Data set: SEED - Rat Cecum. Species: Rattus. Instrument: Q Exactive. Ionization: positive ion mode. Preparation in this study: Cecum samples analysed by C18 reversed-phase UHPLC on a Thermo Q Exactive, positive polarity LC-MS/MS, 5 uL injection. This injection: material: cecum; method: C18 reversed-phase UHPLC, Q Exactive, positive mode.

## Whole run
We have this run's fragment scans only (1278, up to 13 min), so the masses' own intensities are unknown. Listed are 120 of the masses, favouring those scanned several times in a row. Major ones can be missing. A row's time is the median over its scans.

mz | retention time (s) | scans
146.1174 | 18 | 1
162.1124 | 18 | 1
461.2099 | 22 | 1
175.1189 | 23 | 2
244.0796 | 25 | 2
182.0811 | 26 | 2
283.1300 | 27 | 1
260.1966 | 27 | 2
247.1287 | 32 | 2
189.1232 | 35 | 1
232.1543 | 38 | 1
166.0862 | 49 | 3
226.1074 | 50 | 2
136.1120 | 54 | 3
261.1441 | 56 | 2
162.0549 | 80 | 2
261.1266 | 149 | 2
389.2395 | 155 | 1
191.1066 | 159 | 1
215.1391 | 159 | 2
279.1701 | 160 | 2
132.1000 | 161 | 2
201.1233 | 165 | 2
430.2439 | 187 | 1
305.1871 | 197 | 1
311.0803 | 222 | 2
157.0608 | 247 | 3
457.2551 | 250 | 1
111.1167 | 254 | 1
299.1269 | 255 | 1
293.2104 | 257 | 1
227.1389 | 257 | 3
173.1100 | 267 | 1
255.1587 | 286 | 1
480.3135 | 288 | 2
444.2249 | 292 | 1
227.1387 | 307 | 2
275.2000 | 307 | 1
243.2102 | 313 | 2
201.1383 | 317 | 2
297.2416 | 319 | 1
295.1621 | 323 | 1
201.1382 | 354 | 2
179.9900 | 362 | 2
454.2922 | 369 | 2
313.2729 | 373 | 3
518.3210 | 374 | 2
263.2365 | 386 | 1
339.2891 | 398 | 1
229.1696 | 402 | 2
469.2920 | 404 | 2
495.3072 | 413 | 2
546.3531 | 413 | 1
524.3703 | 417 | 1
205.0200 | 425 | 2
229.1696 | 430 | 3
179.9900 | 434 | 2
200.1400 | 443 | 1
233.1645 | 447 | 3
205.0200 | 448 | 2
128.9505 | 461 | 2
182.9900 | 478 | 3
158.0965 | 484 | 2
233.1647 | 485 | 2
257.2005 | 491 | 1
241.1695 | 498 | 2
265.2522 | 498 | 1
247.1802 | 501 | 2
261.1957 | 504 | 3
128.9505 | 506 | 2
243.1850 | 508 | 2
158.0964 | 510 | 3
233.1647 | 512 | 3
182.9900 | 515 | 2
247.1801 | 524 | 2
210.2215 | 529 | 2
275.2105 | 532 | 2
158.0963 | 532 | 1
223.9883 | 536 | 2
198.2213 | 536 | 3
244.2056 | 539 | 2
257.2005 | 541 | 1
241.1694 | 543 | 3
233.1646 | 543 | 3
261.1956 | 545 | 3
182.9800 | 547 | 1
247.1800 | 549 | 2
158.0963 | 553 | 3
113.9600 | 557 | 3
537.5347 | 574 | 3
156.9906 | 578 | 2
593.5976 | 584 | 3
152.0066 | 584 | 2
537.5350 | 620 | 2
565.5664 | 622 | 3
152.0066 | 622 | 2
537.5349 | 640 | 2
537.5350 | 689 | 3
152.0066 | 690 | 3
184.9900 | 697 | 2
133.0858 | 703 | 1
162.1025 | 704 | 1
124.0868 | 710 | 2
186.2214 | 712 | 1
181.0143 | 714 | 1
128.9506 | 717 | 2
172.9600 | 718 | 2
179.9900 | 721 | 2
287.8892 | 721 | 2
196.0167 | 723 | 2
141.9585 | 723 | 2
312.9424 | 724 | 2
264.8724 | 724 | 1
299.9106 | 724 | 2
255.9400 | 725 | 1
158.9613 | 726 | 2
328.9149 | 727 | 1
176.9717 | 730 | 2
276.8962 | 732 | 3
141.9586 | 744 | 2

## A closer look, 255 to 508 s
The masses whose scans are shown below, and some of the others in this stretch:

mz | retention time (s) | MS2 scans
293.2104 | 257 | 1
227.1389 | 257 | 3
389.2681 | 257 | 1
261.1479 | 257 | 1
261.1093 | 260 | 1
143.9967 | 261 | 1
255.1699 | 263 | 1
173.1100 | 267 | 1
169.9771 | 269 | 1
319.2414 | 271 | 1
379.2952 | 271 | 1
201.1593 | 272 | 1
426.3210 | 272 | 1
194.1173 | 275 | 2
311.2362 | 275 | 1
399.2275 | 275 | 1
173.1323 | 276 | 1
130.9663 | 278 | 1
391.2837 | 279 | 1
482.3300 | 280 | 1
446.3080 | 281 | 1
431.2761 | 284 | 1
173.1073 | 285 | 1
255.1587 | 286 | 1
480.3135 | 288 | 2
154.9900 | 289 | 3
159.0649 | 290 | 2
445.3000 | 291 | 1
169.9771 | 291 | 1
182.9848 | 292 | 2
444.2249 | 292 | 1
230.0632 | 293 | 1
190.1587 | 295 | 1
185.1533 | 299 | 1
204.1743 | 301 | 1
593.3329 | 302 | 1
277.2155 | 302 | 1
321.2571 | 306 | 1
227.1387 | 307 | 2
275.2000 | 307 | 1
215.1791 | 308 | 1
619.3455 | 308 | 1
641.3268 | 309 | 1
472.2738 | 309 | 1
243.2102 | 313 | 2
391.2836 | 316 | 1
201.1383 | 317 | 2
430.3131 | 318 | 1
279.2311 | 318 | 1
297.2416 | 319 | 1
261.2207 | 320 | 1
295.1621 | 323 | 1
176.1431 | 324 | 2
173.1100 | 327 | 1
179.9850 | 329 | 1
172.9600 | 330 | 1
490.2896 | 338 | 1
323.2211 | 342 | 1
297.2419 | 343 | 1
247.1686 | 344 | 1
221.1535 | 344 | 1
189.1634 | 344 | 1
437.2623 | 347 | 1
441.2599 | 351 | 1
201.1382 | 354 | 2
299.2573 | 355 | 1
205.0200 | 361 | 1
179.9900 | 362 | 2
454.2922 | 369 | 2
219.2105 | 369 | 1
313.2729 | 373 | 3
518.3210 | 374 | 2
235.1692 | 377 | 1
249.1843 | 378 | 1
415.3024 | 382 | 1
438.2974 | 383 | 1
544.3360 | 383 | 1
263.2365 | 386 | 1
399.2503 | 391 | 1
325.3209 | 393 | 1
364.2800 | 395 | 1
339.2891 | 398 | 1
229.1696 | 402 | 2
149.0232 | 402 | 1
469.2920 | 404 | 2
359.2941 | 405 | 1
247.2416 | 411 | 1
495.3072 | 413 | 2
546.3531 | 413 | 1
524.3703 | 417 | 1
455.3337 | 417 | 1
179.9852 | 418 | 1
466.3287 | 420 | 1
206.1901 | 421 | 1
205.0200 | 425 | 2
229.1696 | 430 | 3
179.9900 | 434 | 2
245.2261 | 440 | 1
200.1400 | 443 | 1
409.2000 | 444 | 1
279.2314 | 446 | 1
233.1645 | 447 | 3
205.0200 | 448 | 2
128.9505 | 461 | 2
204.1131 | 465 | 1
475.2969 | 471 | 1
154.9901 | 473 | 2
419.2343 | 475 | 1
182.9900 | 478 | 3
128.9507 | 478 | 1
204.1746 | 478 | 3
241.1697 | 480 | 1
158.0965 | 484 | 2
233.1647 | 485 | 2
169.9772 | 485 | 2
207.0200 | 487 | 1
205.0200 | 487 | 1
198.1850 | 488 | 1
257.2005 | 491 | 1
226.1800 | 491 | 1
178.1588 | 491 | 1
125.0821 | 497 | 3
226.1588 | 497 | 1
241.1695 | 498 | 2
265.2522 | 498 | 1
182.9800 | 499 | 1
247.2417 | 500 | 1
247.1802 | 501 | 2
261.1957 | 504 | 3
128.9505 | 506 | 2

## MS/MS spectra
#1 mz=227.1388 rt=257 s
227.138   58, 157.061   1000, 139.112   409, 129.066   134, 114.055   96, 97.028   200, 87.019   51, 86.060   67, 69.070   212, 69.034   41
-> [M+H]+ of C11H18N2O3, probably pentobarbital, CCCC(C)C1(CC)C(=O)NC(=O)NC1=O. (p = 0.83). Likely class: Diazines.
Ranked candidates for C11H18N2O3 [M+H]+:
  0.83 pentobarbital, CCCC(C)C1(CC)C(=O)NC(=O)NC1=O
  0.04 5-ethyl-5-pentan-3-yl-1,3-diazinane-2,4,6-trione, CCC(CC)C1(CC)C(=O)NC(=O)NC1=O
  0.03 Amobarbital, CCC1(CCC(C)C)C(=O)N=C(O)NC1=O
  0.10 something else
Peak assignments:
  69.034 C4H5O+
  69.070 C5H9+
  86.060 C4H8NO+
  87.019 C2H3N2O2+
  97.028 C5H5O2+
  114.055 C5H8NO2+
  129.066 C5H9N2O2+ loss of C6H10O
  139.112 C9H15O+ loss of C2H4N2O2
  157.061 C6H9N2O3+ loss of C5H10
  227.138 C11H19N2O3+ (precursor)

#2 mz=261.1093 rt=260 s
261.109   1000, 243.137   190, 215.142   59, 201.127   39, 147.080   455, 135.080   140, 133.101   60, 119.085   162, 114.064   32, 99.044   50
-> Ion C13H18NaO4+, likely [M+Na]+ of C13H18O4; structure open. (p = 0.75).
Peak assignments:
  99.044 C5H7O2+
  119.085 C9H11+
  133.101 C10H13+
  135.080 C9H11O+
  147.080 C10H11O+
  261.109 C13H18NaO4+ (precursor)

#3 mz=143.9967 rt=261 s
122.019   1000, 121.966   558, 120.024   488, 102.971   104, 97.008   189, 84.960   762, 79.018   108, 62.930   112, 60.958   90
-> Reads as inorganic or metal-containing ion. This scan alone may not settle the call. (p = 0.78)

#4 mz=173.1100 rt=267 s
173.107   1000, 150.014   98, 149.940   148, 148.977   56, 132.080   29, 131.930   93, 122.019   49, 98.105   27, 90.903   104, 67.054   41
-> Small ions: 67.054 C5H7+.

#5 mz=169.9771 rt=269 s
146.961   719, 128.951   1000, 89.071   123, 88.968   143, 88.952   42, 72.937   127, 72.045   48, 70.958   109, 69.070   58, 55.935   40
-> Reads as inorganic or metal-containing ion. (p = 0.80)

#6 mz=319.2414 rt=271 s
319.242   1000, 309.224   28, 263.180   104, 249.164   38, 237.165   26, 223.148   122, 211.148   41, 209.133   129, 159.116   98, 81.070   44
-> Ion formula probably C24H31+. (p = 0.77).
Peak assignments:
  81.070 C6H9+
  159.116 C12H15+
  209.133 C16H17+
  211.148 C16H19+
  223.148 C17H19+ loss of C7H12
  249.164 C19H21+ loss of C5H10
  263.180 C20H23+ loss of C4H8
  319.242 C24H31+ (precursor)

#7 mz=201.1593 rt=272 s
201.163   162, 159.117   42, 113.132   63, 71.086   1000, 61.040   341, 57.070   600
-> Ion C10H21N2O2+, likely [M+H]+ of C10H20N2O2; structure open. (p = 0.89).
Peak assignments:
  57.070 C4H9+
  71.086 C5H11+
  113.132 C8H17+ loss of C2H4N2O2

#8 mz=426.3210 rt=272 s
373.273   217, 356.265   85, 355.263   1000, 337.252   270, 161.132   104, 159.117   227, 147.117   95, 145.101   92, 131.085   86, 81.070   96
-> [M+NH4]+ of C24H40O5, probably Muricholic acid, CC(CCC(=O)O)C1CCC2C3C(O)C(O)C4CC(O)CCC4(C)C3CCC12C. (p = 0.70).
Ranked candidates for C24H40O5 [M+NH4]+:
  0.70 Muricholic acid, CC(CCC(=O)O)C1CCC2C3C(O)C(O)C4CC(O)CCC4(C)C3CCC12C
  0.05 CC(CCC(=O)O)C1CCC2C3C(O)CC4CC(O)CCC4(C)C3C(O)CC12C
  0.25 something else
Peak assignments:
  81.070 C6H9+
  131.085 C10H11+
  145.101 C11H13+
  147.117 C11H15+
  159.117 C12H15+
  161.132 C12H17+
  337.252 C24H33O+
  355.263 C24H35O2+
  373.273 C24H37O3+ loss of 2 H2O + NH3

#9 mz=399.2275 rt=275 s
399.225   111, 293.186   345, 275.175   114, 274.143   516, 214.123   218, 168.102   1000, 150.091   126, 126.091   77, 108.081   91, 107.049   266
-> Ion C23H31N2O4+, likely [M+H]+ of C23H30N2O4; structure open. (p = 0.83).
Peak assignments:
  107.049 C7H7O+
  108.081 C7H10N+
  126.091 C7H12NO+
  150.091 C9H12NO+
  168.102 C9H14NO2+
  214.123 C14H16NO+
  274.143 C16H20NO3+
  275.175 C16H23N2O2+
  293.186 C16H25N2O3+
  399.225 C23H31N2O4+ (precursor)

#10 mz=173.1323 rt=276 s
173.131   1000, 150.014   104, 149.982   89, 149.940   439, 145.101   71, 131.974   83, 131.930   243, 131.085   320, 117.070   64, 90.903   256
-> Ion formula probably C13H17+.

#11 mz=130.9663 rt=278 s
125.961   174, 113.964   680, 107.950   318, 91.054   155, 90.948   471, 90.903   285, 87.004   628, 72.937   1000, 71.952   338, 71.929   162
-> Reads as inorganic or metal-containing ion. (p = 0.80)

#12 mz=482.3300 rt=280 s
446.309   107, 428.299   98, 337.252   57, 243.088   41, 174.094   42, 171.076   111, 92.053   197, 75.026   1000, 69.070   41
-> Tentatively CSCCNC(=O)CCC(C)C1CCC2C3C(O)C(O)C4CC(O)CCC4(C)C3CCC12C or a related isomer (C27H47NO4S, [M+H]+). (p = 0.51). Likely class: Steroids and steroid derivatives.
Ranked candidates for C27H47NO4S [M+H]+:
  0.41 CSCCNC(=O)CCC(C)C1CCC2C3C(O)C(O)C4CC(O)CCC4(C)C3CCC12C
  0.23 CSCCNC(=O)CCC(C)C1CCC2C3C(O)CC4CC(O)CCC4(C)C3CC(O)C12C
  0.36 something else
Peak assignments:
  69.070 C5H9+
  75.026 C3H7S+
  92.053 C3H10NS+
  174.094 C8H16NOS+
  337.252 C24H33O+
  428.299 C27H42NOS+ loss of 3 H2O
  446.309 C27H44NO2S+ loss of 2 H2O

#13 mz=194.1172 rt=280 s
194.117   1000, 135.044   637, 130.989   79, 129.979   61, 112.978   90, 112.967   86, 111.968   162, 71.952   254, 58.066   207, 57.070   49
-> Ion C11H16NO2+, likely [M]+ of C11H16NO2; structure open. (p = 0.81).
Ranked candidates for C11H16NO2 [M]+:
  0.48 (4-carboxyphenyl)methyl-trimethylazanium, C[N+](C)(C)Cc1ccc(C(=O)O)cc1
  0.03 (3-carboxyphenyl)methyl-trimethylazanium, C[N+](C)(C)Cc1cccc(C(=O)O)c1
  0.49 something else
Peak assignments:
  57.070 C4H9+
  58.066 C3H8N+
  135.044 C8H7O2+ loss of C3H9N
  194.117 C11H16NO2+ (precursor)

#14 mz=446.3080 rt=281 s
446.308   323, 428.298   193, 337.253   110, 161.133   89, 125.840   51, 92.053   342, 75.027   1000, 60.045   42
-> Appears at about the same time as scan 12, and together they fit one molecule, C27H47NO4S, as [M+H]+ there and [M+H-2H2O]+ here. The ion is then C27H44NO2S+.
Ranked candidates for C27H45NO3S [M+H-H2O]+:
  0.14 CSCCNC(=O)CCC(C)C1CCC2C3C(=O)CC4CC(O)CCC4(C)C3CCC12C (in silico)
  0.86 something else
Peak assignments:
  60.045 C2H6NO+
  75.027 C3H7S+
  92.053 C3H10NS+
  161.133 C12H17+
  337.253 C24H33O+
  428.298 C27H42NOS+ loss of H2O
  446.308 C27H44NO2S+ (precursor)

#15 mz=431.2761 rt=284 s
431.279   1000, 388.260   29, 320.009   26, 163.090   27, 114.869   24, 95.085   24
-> Ion formula probably C24H40NaO5+. This scan alone may not settle the call.

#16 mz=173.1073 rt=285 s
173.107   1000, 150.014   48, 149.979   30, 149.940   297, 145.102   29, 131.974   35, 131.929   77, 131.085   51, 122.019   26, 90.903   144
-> Composition C11H13N2+; not identified further. This scan alone may not settle the call.

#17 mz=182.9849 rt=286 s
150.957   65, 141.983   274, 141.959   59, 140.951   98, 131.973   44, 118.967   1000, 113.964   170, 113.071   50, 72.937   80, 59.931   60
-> Reads as inorganic or metal-containing ion. (p = 0.80)

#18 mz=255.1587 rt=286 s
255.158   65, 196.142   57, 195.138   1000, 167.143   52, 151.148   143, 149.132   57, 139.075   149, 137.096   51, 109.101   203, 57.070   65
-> Ion C14H23O4+, likely [M+H]+ of C14H22O4; structure open. (p = 0.89).
Peak assignments:
  57.070 C4H9+
  109.101 C8H13+
  137.096 C9H13O+
  139.075 C8H11O2+
  149.132 C11H17+
  151.148 C11H19+
  167.143 C11H19O+ loss of C3H4O3
  195.138 C12H19O2+ loss of C2H4O2
  255.158 C14H23O4+ (precursor)

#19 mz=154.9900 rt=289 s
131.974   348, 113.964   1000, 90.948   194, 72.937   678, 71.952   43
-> Reads as inorganic or metal-containing ion. (p = 0.80)

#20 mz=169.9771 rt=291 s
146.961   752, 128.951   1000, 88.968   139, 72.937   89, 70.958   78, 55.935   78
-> Reads as inorganic or metal-containing ion. (p = 0.80)

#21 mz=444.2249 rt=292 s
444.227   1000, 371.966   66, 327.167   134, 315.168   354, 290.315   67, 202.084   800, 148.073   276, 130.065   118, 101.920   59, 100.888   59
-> Ion formula probably C25H31N3NaO3+. (p = 0.89). Likely class: Indoles and derivatives.
Peak assignments:
  130.065 C9H8N+
  148.073 C7H11NNaO+
  202.084 C10H13NNaO2+
  315.168 C16H24N2NaO3+
  327.167 C17H24N2NaO3+
  444.227 C25H31N3NaO3+ (precursor)

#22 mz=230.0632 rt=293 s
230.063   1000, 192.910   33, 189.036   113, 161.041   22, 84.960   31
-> Ion formula probably C13H12NOS+. This scan alone may not settle the call. (p = 0.90).
Peak assignments:
  161.041 C10H9S+ loss of C3H3NO
  189.036 C11H9OS+ loss of C2H3N
  230.063 C13H12NOS+ (precursor)

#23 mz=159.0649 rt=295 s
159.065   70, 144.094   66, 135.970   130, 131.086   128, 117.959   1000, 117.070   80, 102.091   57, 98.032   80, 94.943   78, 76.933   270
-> Reads as inorganic or metal-containing ion. This scan alone may not settle the call. (p = 0.78)

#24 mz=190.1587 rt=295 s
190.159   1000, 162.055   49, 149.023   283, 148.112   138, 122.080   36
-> Composition C13H20N+; not identified further. This scan alone may not settle the call.

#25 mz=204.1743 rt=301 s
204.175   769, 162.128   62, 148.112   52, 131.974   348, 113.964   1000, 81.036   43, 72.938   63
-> Ion formula probably C14H22N+. This ion alone may not settle the call. Much of the strong signal is not assigned to this ion.

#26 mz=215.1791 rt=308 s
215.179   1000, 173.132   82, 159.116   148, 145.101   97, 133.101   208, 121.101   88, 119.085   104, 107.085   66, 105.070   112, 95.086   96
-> Composition C16H23+; not identified further. (p = 1.00).
Peak assignments:
  95.086 C7H11+
  105.070 C8H9+
  107.085 C8H11+
  119.085 C9H11+ loss of C7H12
  121.101 C9H13+ loss of C7H10
  133.101 C10H13+ loss of C6H10
  145.101 C11H13+ loss of C5H10
  159.116 C12H15+ loss of C4H8
  173.132 C13H17+ loss of C3H6
  215.179 C16H23+ (precursor)

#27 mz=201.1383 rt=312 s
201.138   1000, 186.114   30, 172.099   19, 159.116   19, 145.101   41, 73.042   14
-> Composition C13H17N2+; not identified further. (p = 0.97).
Peak assignments:
  145.101 C11H13+ loss of C2H4N2
  159.116 C12H15+ loss of CH2N2
  172.099 C11H12N2+•
  186.114 C12H14N2+•
  201.138 C13H17N2+ (precursor)

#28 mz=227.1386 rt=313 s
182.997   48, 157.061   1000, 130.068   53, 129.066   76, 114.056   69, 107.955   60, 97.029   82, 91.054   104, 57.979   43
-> Ion C11H19N2O3+, likely [M+H]+ of C11H18N2O3; structure open. (p = 0.98).
Peak assignments:
  91.054 C7H7+
  97.029 C5H5O2+
  114.056 C5H8NO2+
  129.066 C5H9N2O2+ loss of C6H10O
  157.061 C6H9N2O3+ loss of C5H10

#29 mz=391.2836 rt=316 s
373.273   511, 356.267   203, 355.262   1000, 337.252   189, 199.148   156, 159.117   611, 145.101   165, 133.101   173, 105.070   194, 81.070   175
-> Ion C24H39O4+, likely [M+H]+ of C24H38O4; structure open. (p = 0.81).
Ranked candidates for C24H38O4 [M+H]+:
  0.09 CC(CCC(=O)O)C1CCC2C3CC(=O)C4CC(O)CCC4(C)C3CCC12C
  0.05 3beta,7beta-Dihydroxychol-5-en-24-oic Acid, CC(CCC(=O)O)C1CCC2C3C(O)C=C4CC(O)CCC4(C)C3CCC12C
  0.86 something else
Peak assignments:
  81.070 C6H9+
  105.070 C8H9+
  133.101 C10H13+
  145.101 C11H13+
  159.117 C12H15+
  199.148 C15H19+
  337.252 C24H33O+ loss of 3 H2O
  355.262 C24H35O2+ loss of 2 H2O
  373.273 C24H37O3+ loss of H2O

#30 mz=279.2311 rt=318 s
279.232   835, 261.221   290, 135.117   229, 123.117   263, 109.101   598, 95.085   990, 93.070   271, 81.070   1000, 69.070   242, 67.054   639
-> Composition C18H31O2+; not identified further. (p = 1.00). Likely class: Fatty Acyls.
Peak assignments:
  67.054 C5H7+
  69.070 C5H9+
  81.070 C6H9+
  93.070 C7H9+
  95.085 C7H11+
  109.101 C8H13+
  123.117 C9H15+
  135.117 C10H15+
  261.221 C18H29O+ loss of H2O
  279.232 C18H31O2+ (precursor)

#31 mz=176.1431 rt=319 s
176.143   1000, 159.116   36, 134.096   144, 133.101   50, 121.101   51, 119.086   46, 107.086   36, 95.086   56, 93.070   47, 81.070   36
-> Composition C12H18N+; not identified further. (p = 0.99).
Peak assignments:
  81.070 C6H9+ loss of C6H9N
  93.070 C7H9+ loss of C5H9N
  95.086 C7H11+ loss of C5H7N
  107.086 C8H11+ loss of C4H7N
  119.086 C9H11+ loss of C3H7N
  121.101 C9H13+ loss of C3H5N
  133.101 C10H13+ loss of C2H5N
  134.096 C9H12N+ loss of C3H6
  159.116 C12H15+ loss of NH3
  176.143 C12H18N+ (precursor)

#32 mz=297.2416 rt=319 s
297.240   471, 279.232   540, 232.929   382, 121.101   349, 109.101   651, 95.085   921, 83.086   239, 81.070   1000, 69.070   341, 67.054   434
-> Composition C18H33O3+; not identified further. (p = 1.00).
Peak assignments:
  67.054 C5H7+
  69.070 C5H9+
  81.070 C6H9+
  83.086 C6H11+
  95.085 C7H11+
  109.101 C8H13+
  121.101 C9H13+
  279.232 C18H31O2+ loss of H2O
  297.240 C18H33O3+ (precursor)

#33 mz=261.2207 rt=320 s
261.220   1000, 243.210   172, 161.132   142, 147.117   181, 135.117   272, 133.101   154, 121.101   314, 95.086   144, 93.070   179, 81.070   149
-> Composition C18H29O+; not identified further. (p = 1.00).
Peak assignments:
  81.070 C6H9+
  93.070 C7H9+
  95.086 C7H11+
  121.101 C9H13+
  133.101 C10H13+
  135.117 C10H15+
  147.117 C11H15+
  161.132 C12H17+
  243.210 C18H27+ loss of H2O
  261.220 C18H29O+ (precursor)

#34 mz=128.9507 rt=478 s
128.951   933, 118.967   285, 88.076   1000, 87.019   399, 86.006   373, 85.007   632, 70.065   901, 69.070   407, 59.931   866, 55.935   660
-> Reads as inorganic or metal-containing ion. This scan alone may not settle the call. (p = 0.78)

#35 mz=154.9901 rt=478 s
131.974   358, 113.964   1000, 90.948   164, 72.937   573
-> Reads as inorganic or metal-containing ion. (p = 0.80)

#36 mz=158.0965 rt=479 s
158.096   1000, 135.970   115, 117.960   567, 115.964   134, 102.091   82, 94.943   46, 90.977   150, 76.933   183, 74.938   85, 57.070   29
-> Reads as inorganic or metal-containing ion. (p = 0.80)

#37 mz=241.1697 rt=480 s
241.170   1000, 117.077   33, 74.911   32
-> Ion formula probably C16H21N2+. This scan alone may not settle the call.

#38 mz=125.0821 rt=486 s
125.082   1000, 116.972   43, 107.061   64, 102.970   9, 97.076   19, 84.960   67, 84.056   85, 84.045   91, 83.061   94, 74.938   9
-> Small ions: 97.076 C5H9N2+, 84.056 C3H6N3+, 84.045 C4H6NO+, 83.061 C4H7N2+.

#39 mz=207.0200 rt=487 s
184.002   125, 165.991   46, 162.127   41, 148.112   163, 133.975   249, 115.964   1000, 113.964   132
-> Reads as inorganic or metal-containing ion. This scan alone may not settle the call. (p = 0.78)

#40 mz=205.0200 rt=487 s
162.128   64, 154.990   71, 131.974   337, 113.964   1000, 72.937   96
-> Reads as inorganic or metal-containing ion. (p = 0.80)

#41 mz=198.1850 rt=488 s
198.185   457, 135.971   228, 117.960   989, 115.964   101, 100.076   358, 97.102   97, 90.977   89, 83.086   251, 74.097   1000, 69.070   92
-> Ion C12H24NO+, likely [M+H]+ of C12H23NO; structure open. (p = 0.72).
Peak assignments:
  69.070 C5H9+
  74.097 C4H12N+
  83.086 C6H11+
  97.102 C7H13+
  100.076 C5H10NO+ loss of C7H14
  198.185 C12H24NO+ (precursor)

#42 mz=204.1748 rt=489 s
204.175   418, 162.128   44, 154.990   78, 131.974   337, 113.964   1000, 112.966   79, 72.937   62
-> Ion formula probably C14H22N+. The call may need more than this one scan. Much of the strong signal is not assigned to this ion.

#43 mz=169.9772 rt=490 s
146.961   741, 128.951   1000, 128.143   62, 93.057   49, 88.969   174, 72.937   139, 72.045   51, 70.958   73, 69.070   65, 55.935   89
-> Reads as inorganic or metal-containing ion. (p = 0.80)

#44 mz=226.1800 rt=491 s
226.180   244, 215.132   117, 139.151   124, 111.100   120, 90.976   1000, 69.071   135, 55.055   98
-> Ion formula probably C13H24NO2+. This scan alone may not settle the call.

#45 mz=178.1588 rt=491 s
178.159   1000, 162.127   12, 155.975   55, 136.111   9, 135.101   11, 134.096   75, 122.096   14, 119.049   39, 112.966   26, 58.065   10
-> Ion C12H20N+, likely [M+H]+ of C12H19N; structure open.

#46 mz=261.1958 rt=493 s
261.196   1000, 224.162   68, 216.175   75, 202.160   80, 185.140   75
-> Ion C16H25N2O+, likely [M+H]+ of C16H24N2O; structure open. (p = 0.74).
Ranked candidates for C16H24N2O [M+H]+:
  0.12 C=CCn1c(C)c2c(c1C)C(C)(C(N)=O)CC2(C)C
  0.03 Cc1c2c(c(C)n1C1CC1)C(C)(C(N)=O)CC2(C)C
  0.85 something else
Peak assignments:
  202.160 C14H20N+ loss of C2H5NO
  216.175 C15H22N+ loss of CH3NO
  261.196 C16H25N2O+ (precursor)

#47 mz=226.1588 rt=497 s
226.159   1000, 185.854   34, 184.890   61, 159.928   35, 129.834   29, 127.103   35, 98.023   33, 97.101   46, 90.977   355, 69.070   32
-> Small ions: 69.070 C5H9+.

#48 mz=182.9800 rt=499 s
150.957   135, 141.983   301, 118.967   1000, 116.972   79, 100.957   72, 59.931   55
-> Reads as inorganic or metal-containing ion. (p = 0.80)

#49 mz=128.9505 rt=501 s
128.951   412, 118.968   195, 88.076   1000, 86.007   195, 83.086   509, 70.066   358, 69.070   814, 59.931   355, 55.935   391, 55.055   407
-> Reads as inorganic or metal-containing ion. This scan alone may not settle the call. (p = 0.78)

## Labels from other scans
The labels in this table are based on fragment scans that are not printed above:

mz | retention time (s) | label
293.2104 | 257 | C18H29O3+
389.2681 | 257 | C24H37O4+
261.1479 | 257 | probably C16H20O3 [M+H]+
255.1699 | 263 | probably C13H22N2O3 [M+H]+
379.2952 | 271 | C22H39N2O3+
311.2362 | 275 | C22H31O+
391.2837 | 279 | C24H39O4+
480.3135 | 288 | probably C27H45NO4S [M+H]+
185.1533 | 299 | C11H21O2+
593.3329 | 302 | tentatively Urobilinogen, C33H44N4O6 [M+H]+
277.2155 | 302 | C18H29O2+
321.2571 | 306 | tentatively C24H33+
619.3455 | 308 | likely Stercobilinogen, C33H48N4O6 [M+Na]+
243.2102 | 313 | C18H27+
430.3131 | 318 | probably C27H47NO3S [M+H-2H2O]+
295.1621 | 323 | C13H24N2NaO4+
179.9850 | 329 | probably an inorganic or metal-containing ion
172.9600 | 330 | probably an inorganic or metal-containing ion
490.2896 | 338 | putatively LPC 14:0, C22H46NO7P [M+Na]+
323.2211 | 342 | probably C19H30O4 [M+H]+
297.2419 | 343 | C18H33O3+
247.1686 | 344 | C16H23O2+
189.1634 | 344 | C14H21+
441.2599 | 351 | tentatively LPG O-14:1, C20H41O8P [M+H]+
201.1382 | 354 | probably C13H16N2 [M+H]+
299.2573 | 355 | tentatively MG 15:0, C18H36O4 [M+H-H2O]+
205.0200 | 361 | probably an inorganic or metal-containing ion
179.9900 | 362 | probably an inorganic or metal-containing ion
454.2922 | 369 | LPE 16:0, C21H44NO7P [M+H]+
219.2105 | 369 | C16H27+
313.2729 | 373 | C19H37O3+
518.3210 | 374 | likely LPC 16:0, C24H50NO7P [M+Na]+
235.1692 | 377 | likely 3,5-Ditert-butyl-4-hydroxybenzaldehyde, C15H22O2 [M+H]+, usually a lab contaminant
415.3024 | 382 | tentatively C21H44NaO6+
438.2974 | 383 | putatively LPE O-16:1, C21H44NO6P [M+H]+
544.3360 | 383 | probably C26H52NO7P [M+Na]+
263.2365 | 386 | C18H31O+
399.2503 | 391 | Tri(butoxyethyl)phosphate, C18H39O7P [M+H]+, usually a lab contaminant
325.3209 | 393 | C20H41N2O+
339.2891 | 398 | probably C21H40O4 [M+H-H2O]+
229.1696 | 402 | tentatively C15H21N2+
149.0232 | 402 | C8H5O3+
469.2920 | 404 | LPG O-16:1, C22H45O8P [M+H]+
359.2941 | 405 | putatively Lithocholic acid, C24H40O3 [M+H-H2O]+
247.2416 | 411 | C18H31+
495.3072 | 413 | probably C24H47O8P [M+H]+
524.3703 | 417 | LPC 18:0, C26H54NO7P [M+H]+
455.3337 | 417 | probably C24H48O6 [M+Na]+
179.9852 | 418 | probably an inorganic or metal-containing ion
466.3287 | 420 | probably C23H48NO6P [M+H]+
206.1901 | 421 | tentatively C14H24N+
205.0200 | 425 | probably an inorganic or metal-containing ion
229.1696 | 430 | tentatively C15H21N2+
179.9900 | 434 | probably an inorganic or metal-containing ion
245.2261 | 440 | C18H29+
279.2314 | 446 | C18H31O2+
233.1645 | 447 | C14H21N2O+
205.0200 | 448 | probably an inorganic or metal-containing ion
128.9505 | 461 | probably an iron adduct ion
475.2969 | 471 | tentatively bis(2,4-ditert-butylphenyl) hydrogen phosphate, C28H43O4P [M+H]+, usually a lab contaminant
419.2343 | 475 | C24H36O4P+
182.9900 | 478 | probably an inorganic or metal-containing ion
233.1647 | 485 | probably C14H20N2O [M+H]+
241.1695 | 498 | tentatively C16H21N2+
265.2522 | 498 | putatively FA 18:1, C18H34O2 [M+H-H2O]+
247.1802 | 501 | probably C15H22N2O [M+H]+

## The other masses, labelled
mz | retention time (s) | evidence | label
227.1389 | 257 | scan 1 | likely pentobarbital, C11H18N2O3 [M+H]+
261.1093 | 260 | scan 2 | probably C13H18O4 [M+Na]+
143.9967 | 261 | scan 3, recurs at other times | probably an inorganic or metal-containing ion (perhaps background, or a peak's tail)
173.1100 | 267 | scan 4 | unassigned
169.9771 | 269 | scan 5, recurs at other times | probably an inorganic or metal-containing ion (perhaps background, or a peak's tail)
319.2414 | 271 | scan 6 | tentatively C24H31+
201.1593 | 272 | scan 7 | probably C10H20N2O2 [M+H]+
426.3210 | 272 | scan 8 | likely Muricholic acid, C24H40O5 [M+NH4]+
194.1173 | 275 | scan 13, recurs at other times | probably C11H16NO2 [M]+ (perhaps background, or a peak's tail)
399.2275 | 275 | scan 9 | probably C23H30N2O4 [M+H]+
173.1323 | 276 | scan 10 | tentatively C13H17+
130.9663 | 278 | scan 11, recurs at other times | probably an inorganic or metal-containing ion (perhaps background, or a peak's tail)
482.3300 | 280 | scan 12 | tentatively CSCCNC(=O)CCC(C)C1CCC2C3C(O)C(O)C4CC(O)CCC4(C)C3CCC12C or an isomer, C27H47NO4S [M+H]+
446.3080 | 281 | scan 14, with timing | probably [M+H-2H2O]+ of the molecule that gives 482.3300 (C27H47NO4S)
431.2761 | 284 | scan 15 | tentatively C24H40NaO5+
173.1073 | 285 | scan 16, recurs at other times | probably C11H13N2+ (perhaps background, or a peak's tail)
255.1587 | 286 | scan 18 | probably C14H22O4 [M+H]+
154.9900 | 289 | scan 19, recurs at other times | probably an inorganic or metal-containing ion (perhaps background, or a peak's tail)
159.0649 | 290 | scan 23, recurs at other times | probably an inorganic or metal-containing ion (perhaps background, or a peak's tail)
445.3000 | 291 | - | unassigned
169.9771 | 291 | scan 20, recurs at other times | probably an inorganic or metal-containing ion (perhaps background, or a peak's tail)
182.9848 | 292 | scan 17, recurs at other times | probably an inorganic or metal-containing ion (perhaps background, or a peak's tail)
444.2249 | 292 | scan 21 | tentatively C25H31N3NaO3+
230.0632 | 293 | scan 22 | tentatively C13H12NOS+
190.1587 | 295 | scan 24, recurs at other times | probably C13H20N+ (perhaps background, or a peak's tail)
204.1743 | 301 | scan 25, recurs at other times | tentatively C14H22N+ (the spectrum may be mixed) (perhaps background, or a peak's tail)
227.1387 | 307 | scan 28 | probably C11H18N2O3 [M+H]+
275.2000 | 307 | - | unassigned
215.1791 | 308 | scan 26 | C16H23+
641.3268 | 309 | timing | probably [M+2Na-H]+ of the molecule that gives 619.3455 (likely Stercobilinogen)
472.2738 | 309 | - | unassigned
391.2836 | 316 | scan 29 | probably C24H38O4 [M+H]+
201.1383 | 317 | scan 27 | C13H17N2+
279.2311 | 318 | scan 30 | C18H31O2+
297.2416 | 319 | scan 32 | C18H33O3+
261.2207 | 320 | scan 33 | C18H29O+
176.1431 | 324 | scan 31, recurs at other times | C12H18N+ (perhaps background, or a peak's tail)
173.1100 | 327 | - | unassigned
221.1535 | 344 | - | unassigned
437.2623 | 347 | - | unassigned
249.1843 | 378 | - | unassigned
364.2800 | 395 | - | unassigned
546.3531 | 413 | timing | probably [M+Na]+ of the molecule that gives 524.3703 (LPC 18:0)
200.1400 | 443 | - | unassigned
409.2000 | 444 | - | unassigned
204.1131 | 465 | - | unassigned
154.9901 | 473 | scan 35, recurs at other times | probably an inorganic or metal-containing ion (perhaps background, or a peak's tail)
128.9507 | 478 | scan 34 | probably an inorganic or metal-containing ion
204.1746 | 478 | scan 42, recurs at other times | tentatively C14H22N+ (the spectrum may be mixed) (perhaps background, or a peak's tail)
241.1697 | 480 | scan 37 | tentatively C16H21N2+
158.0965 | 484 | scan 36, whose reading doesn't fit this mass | unassigned
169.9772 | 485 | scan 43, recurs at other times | probably an inorganic or metal-containing ion (perhaps background, or a peak's tail)
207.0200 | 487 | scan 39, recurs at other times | probably an inorganic or metal-containing ion (perhaps background, or a peak's tail)
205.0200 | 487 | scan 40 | probably an inorganic or metal-containing ion
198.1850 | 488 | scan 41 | probably C12H23NO [M+H]+
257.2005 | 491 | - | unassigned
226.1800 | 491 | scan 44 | tentatively C13H24NO2+
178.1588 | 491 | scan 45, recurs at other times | probably C12H19N [M+H]+ (perhaps background, or a peak's tail)
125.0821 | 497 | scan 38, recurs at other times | unassigned (perhaps background, or a peak's tail)
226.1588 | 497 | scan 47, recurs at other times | unassigned (perhaps background, or a peak's tail)
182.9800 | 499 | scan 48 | probably an inorganic or metal-containing ion
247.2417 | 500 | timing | probably [M+H-2H2O]+ of the molecule that gives 265.2522 (putatively FA 18:1)
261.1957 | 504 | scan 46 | probably C16H24N2O [M+H]+
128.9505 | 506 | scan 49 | probably an inorganic or metal-containing ion

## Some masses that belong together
- At 280 s, 2 masses probably come from one molecule, tentatively CSCCNC(=O)CCC(C)C1CCC2C3C(O)C(O)C4CC(O)CCC4(C)C3CCC12C or an isomer (C27H47NO4S): 482.3300 [M+H]+ and 446.3080 [M+H-2H2O]+.
- At 308 s, 2 masses probably come from one molecule, likely Stercobilinogen (C33H48N4O6): 619.3455 [M+Na]+ and 641.3268 [M+2Na-H]+.
- At 417 s, 2 masses probably come from one molecule, LPC 18:0 (C26H54NO7P): 524.3703 [M+H]+ and 546.3531 [M+Na]+.
- At 498 s, 2 masses probably come from one molecule, putatively FA 18:1 (C18H34O2): 265.2522 [M+H-H2O]+ and 247.2417 [M+H-2H2O]+.